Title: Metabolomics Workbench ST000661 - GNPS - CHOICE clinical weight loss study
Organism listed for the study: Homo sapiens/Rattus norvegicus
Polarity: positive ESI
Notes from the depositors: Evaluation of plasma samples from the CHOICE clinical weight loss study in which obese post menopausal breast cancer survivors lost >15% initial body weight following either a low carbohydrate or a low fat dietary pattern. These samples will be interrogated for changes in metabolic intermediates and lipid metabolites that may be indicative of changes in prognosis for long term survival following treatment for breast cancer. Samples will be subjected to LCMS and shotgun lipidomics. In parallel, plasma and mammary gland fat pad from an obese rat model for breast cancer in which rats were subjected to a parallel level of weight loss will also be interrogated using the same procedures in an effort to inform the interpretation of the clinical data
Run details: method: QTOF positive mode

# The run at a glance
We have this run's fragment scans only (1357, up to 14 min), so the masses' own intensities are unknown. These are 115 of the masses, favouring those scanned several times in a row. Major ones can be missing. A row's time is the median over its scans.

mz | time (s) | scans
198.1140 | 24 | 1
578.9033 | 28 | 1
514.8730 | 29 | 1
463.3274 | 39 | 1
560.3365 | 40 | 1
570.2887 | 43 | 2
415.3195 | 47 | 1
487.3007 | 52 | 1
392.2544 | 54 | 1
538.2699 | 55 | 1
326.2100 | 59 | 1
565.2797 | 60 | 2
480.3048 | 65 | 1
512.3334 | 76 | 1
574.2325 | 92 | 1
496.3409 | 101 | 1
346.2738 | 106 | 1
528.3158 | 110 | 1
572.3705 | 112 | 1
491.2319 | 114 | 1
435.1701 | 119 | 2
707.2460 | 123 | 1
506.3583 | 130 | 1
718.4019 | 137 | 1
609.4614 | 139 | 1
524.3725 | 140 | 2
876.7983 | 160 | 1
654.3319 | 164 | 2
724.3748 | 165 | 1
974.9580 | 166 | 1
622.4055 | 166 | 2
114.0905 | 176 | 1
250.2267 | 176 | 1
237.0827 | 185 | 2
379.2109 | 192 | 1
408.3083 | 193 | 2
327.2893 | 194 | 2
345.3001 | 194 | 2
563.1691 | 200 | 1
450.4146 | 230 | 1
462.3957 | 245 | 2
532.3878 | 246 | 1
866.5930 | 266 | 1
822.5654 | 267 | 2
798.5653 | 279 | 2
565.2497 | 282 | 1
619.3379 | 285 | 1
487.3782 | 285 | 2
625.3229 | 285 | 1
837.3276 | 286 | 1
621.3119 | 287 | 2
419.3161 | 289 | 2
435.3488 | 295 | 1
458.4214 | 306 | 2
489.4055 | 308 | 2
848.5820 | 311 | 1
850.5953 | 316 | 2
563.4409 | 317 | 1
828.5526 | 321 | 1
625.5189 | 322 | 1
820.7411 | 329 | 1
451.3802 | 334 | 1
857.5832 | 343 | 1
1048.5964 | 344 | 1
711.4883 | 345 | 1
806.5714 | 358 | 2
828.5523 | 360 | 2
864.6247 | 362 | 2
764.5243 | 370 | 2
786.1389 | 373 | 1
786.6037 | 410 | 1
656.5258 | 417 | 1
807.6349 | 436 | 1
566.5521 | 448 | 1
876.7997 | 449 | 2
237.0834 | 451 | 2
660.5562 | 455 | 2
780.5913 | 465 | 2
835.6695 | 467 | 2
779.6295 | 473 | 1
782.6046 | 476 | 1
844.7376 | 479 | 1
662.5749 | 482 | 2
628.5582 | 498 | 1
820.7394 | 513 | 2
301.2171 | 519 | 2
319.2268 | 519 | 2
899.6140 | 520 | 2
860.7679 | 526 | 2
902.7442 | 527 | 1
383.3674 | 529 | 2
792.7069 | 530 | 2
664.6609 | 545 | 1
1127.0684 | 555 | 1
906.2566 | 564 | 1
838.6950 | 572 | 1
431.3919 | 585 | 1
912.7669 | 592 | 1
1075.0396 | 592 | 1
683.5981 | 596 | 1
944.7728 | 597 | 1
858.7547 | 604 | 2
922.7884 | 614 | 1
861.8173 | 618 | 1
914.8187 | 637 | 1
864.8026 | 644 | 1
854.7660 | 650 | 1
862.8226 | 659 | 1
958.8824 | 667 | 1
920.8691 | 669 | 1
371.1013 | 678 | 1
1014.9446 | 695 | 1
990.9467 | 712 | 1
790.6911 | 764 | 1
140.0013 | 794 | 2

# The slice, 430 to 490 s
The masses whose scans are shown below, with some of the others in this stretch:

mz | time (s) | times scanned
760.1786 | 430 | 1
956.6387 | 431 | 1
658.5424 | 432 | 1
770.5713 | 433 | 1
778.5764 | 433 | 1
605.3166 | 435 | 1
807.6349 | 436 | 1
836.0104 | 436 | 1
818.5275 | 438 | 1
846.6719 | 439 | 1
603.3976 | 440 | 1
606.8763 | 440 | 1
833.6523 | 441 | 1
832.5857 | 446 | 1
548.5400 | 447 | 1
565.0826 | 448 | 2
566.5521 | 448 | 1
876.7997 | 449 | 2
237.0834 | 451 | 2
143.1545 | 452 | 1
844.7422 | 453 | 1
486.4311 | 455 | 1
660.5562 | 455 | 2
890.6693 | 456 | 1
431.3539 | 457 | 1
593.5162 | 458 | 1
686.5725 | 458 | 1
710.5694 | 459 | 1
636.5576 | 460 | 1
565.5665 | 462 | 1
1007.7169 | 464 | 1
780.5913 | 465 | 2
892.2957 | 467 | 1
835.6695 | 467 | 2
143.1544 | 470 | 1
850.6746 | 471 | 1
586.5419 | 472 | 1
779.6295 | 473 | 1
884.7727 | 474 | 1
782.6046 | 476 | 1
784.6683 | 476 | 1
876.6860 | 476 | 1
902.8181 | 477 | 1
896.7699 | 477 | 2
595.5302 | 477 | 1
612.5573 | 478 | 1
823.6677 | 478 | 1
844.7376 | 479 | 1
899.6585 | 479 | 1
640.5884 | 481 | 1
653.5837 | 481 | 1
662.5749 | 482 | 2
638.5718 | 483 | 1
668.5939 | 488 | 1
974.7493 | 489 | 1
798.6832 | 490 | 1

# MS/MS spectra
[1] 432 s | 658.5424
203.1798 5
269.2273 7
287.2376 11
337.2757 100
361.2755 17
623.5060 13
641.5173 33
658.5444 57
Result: Lipid: DG 18:2_20:4 (C41H68O5, [M+NH4]+).
Assigned peaks: 203.1798 C15H23+; 269.2273 C20H29+; 287.2376 C20H31O+; 337.2757 C21H37O3+; 361.2755 C23H37O3+; 623.5060 C41H67O4+ (H2O + NH3 lost); 641.5173 C41H69O5+ (NH3 lost); 658.5444 C41H72NO5+ precursor

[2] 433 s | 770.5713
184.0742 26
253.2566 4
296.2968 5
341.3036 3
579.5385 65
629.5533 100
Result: The ion is C43H81NO8P+. (p = 1.00).
Assigned peaks: 184.0742 C5H15NO4P+; 296.2968 C19H38NO+; 579.5385 C37H71O4+; 629.5533 C41H73O4+

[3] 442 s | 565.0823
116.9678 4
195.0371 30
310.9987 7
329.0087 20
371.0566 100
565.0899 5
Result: Formula candidates: C27H22N2O8PS+ 0.09. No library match.

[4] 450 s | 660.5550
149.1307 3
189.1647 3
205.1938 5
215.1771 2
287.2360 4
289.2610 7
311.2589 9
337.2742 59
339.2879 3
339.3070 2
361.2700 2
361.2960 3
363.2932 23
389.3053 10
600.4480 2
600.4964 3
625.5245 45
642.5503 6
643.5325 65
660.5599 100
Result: The ion is C41H74NO5+. (p = 1.00).
Assigned peaks: 189.1647 C14H21+; 287.2360 C20H31O+; 311.2589 C19H35O3+; 337.2742 C21H37O3+; 361.2960 C20H41O5+; 389.3053 C25H41O3+; 625.5245 C41H69O4+ (H2O + NH3 lost); 642.5503 C41H72NO4+ (H2O lost); 643.5325 C41H71O5+ (NH3 lost); 660.5599 C41H74NO5+ precursor

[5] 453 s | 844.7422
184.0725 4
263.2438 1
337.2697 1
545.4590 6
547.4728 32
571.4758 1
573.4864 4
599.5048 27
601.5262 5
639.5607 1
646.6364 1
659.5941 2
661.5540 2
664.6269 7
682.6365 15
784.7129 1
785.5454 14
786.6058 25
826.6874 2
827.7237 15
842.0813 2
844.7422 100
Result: The ion is C53H98NO6+. (p = 0.99). Class: Glycerolipids.
Assigned peaks: 545.4590 C35H61O4+; 547.4728 C35H63O4+; 571.4758 C37H63O4+; 573.4864 C37H65O4+; 599.5048 C39H67O4+; 664.6269 C42H82NO4+; 682.6365 C42H84NO5+; 844.7422 C53H98NO6+ precursor

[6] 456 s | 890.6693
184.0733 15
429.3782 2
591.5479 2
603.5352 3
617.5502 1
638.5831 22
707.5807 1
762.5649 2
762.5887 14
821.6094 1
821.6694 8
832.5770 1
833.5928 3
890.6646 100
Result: Likely formula C52H92NO8P ([M+H]+, ion C52H93NO8P+). A better scan would help confirm this. (p = 0.70).
Assigned peaks: 184.0733 C5H15NO4P+; 603.5352 C39H71O4+; 617.5502 C40H73O4+; 821.6094 C48H86O8P+ (C4H7N lost); 821.6694 C49H92NO6P+•; 833.5928 C48H84NO8P+•; 890.6646 C52H93NO8P+ precursor

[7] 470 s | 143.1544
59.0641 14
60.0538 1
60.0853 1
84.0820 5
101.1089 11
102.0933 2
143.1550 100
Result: Best ion formula, uncertain: C8H19N2+. The call may need more than this one scan.

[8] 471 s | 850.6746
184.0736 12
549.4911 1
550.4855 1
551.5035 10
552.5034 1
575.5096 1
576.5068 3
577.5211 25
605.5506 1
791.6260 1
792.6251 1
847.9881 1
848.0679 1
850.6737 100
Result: ether phosphatidylcholine; PC O-42:5; C50H92NO7P; [M+H]+. Sum composition; the individual chains are not resolved.
Assigned peaks: 184.0736 C5H15NO4P+; 551.5035 C35H67O4+; 552.5034 C34H66NO4+; 577.5211 C37H69O4+; 605.5506 C39H73O4+; 792.6251 C47H87NO6P+ (C3H6O lost); 850.6737 C50H93NO7P+ precursor

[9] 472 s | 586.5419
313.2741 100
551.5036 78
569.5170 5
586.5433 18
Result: Lipid: DG 16:0_16:0 (C35H68O5, [M+NH4]+). The spectrum gives chain length, not branching or attachment site.
Assigned peaks: 313.2741 C19H37O3+; 551.5036 C35H67O4+ (H2O + NH3 lost); 569.5170 C35H69O5+ (NH3 lost); 586.5433 C35H72NO5+ precursor

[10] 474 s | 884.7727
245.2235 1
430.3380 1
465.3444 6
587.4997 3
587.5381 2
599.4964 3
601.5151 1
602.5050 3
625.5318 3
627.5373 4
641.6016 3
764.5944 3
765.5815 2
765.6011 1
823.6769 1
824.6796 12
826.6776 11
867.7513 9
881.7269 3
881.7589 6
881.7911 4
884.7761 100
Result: The ion is C56H102NO6+.

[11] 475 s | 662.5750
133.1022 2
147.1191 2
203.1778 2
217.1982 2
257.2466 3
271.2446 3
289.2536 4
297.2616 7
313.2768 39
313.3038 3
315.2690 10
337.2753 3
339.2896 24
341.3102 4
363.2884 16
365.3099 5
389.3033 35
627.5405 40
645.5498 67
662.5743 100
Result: The ion is C41H76NO5+. (p = 1.00). Class: Glycerolipids.
Assigned peaks: 257.2466 C16H33O2+; 271.2446 C20H31+; 289.2536 C20H33O+; 315.2690 C22H35O+; 337.2753 C21H37O3+; 339.2896 C21H39O3+; 363.2884 C23H39O3+; 627.5405 C41H71O4+ (H2O + NH3 lost); 645.5498 C41H73O5+ (NH3 lost); 662.5743 C41H76NO5+ precursor

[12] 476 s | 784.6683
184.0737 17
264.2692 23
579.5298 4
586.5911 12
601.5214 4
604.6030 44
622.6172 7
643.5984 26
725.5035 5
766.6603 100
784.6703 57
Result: Likely formula C46H89NO8 ([M+H]+, ion C46H90NO8+). (p = 0.99). Class: Sphingolipids.
Assigned peaks: 264.2692 C18H34N+; 586.5911 C40H76NO+; 604.6030 C40H78NO2+; 622.6172 C40H80NO3+; 766.6603 C46H88NO7+ (H2O lost); 784.6703 C46H90NO8+ precursor

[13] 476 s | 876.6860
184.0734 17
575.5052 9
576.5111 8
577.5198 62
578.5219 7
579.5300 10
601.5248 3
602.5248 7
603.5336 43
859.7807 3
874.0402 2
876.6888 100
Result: Best ion formula, uncertain: C52H95NO7P+. (p = 0.62).
Assigned peaks: 184.0734 C5H15NO4P+; 575.5052 C37H67O4+; 576.5111 C33H71NO4P+; 577.5198 C37H69O4+; 601.5248 C39H69O4+; 603.5336 C39H71O4+; 876.6888 C52H95NO7P+ precursor

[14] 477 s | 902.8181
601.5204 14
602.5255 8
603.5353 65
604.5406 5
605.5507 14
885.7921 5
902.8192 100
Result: Level 3: TG 54:3 | C57H104O6 | [M+NH4]+. Only the total of carbons and double bonds is known.
Assigned peaks: 601.5204 C39H69O4+; 602.5255 C39H70O4+•; 603.5353 C39H71O4+; 605.5507 C39H73O4+; 885.7921 C57H105O6+ (NH3 lost); 902.8192 C57H108NO6+ precursor

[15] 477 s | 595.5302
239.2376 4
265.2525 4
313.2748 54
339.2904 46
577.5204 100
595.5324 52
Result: Best ion formula, uncertain: C37H71O5+.
Assigned peaks: 239.2376 C16H31O+; 313.2748 C19H37O3+; 339.2904 C21H39O3+; 577.5204 C37H69O4+ (H2O lost); 595.5324 C37H71O5+ precursor

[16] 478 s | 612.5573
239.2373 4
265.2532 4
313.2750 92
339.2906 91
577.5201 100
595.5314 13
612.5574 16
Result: Level 3: DG 16:0_18:1 | C37H70O5 | [M+NH4]+. Chain lengths come from the fragments; sn-positions and double-bond positions are open.
Assigned peaks: 265.2532 C18H33O+; 313.2750 C19H37O3+; 339.2906 C21H39O3+; 577.5201 C37H69O4+ (H2O + NH3 lost); 595.5314 C37H71O5+ (NH3 lost); 612.5574 C37H74NO5+ precursor

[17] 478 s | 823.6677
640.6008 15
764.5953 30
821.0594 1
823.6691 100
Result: Lipid SM 41:1;O2 (C46H93N2O6P, [M+Na]+); chains and positions are not fixed. (p = 0.93).
Assigned peaks: 764.5953 C43H84NNaO6P+ (C3H9N lost); 823.6691 C46H93N2NaO6P+ precursor

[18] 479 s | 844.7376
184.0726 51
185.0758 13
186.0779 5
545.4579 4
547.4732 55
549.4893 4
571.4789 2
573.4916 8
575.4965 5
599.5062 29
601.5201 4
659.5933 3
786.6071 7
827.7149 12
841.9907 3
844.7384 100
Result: triacylglycerol; TG 50:4; C53H94O6; [M+NH4]+.
Assigned peaks: 545.4579 C35H61O4+; 547.4732 C35H63O4+; 549.4893 C35H65O4+; 573.4916 C37H65O4+; 599.5062 C39H67O4+; 601.5201 C39H69O4+; 827.7149 C53H95O6+ (NH3 lost); 844.7384 C53H98NO6+ precursor

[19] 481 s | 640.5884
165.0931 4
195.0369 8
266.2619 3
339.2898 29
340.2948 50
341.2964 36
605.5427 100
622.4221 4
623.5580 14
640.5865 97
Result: The ion is C39H78NO5+. A better scan would help confirm this.

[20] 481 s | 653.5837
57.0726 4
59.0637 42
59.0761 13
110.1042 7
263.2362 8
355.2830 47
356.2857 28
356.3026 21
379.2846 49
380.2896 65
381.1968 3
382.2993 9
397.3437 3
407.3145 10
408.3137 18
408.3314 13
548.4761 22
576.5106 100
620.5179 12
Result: The ion is C39H77N2O5+. Another ion of the same compound would help confirm this.

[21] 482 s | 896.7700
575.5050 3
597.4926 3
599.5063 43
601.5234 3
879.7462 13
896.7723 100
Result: Lipid: TG 54:6 (C57H98O6, [M+NH4]+).
Assigned peaks: 575.5050 C37H67O4+; 597.4926 C39H65O4+; 599.5063 C39H67O4+; 601.5234 C39H69O4+; 879.7462 C57H99O6+ (NH3 lost); 896.7723 C57H102NO6+ precursor

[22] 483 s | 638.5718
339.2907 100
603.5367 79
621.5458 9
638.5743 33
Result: diacylglycerol; DG 18:1_18:1; C39H72O5; [M+NH4]+. Double-bond positions are not determined.
Assigned peaks: 339.2907 C21H39O3+; 603.5367 C39H71O4+ (H2O + NH3 lost); 621.5458 C39H73O5+ (NH3 lost); 638.5743 C39H76NO5+ precursor

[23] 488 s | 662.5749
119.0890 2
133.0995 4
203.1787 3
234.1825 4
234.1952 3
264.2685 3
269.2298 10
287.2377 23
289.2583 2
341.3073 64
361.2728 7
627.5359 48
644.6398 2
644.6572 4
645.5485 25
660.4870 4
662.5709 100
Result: diacylglycerol; DG 18:0_20:4; C41H72O5; [M+NH4]+.
Assigned peaks: 203.1787 C15H23+; 264.2685 C18H34N+; 287.2377 C20H31O+; 341.3073 C21H41O3+; 361.2728 C23H37O3+; 627.5359 C41H71O4+ (H2O + NH3 lost); 645.5485 C41H73O5+ (NH3 lost); 662.5709 C41H76NO5+ precursor

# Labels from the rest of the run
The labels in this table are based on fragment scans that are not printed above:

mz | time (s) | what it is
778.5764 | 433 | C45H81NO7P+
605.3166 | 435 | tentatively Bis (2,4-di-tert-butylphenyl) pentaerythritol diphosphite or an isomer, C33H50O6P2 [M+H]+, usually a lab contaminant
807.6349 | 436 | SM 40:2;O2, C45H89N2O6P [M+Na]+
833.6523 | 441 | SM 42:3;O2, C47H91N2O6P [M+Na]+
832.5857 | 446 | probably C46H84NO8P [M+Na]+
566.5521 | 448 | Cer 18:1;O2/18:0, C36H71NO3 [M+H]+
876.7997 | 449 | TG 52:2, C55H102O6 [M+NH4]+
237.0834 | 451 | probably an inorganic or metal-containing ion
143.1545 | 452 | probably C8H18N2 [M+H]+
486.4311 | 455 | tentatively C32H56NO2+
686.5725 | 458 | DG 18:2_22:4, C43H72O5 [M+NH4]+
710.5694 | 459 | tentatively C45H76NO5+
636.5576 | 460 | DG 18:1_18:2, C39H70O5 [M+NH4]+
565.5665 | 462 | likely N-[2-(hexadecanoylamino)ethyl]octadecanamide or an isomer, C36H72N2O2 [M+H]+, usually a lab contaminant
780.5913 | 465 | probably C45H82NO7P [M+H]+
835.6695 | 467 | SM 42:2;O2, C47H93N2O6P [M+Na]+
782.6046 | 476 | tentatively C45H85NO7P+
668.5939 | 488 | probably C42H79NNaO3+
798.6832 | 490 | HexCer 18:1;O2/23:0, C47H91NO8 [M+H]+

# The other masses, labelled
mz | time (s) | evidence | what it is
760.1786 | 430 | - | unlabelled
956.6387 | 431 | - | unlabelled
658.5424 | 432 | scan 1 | DG 18:2_20:4, C41H68O5 [M+NH4]+
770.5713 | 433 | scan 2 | C43H81NO8P+
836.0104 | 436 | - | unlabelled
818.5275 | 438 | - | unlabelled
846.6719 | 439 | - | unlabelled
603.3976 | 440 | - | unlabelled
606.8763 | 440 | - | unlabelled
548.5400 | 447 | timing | probably [M+H-H2O]+ of the molecule that gives 566.5521 (Cer 18:1;O2/18:0)
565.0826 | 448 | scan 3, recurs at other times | unlabelled (perhaps background, or a peak's tail)
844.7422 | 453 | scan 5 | C53H98NO6+
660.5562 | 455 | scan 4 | C41H74NO5+
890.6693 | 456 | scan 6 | probably C52H92NO8P [M+H]+
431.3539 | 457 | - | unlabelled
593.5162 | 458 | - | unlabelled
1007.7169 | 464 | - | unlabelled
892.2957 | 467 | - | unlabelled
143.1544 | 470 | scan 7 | tentatively C8H19N2+
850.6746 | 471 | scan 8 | PC O-42:5, C50H92NO7P [M+H]+
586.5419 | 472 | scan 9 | DG 16:0_16:0, C35H68O5 [M+NH4]+
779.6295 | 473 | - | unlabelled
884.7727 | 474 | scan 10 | probably C56H102NO6+
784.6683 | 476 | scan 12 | probably C46H89NO8 [M+H]+
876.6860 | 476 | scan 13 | tentatively C52H95NO7P+
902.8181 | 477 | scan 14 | TG 54:3, C57H104O6 [M+NH4]+
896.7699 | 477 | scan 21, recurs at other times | TG 54:6, C57H98O6 [M+NH4]+ (perhaps background, or a peak's tail)
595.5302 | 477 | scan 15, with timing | probably [M+H]+ of the molecule that gives 612.5573 (DG 16:0_18:1)
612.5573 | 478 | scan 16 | DG 16:0_18:1, C37H70O5 [M+NH4]+
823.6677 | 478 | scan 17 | SM 41:1;O2, C46H93N2O6P [M+Na]+
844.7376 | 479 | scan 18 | TG 50:4, C53H94O6 [M+NH4]+
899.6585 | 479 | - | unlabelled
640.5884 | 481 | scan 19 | probably C39H78NO5+
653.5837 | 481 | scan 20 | probably C39H77N2O5+
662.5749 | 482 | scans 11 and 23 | DG 18:0_20:4, C41H72O5 [M+NH4]+
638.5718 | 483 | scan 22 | DG 18:1_18:1, C39H72O5 [M+NH4]+
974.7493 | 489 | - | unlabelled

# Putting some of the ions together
- At 448 s, 2 masses probably come from one molecule, Cer 18:1;O2/18:0 (C36H71NO3): 566.5521 [M+H]+ and 548.5400 [M+H-H2O]+.
- At 478 s, 2 masses probably come from one molecule, DG 16:0_18:1 (C37H70O5): 612.5573 [M+NH4]+ and 595.5302 [M+H]+.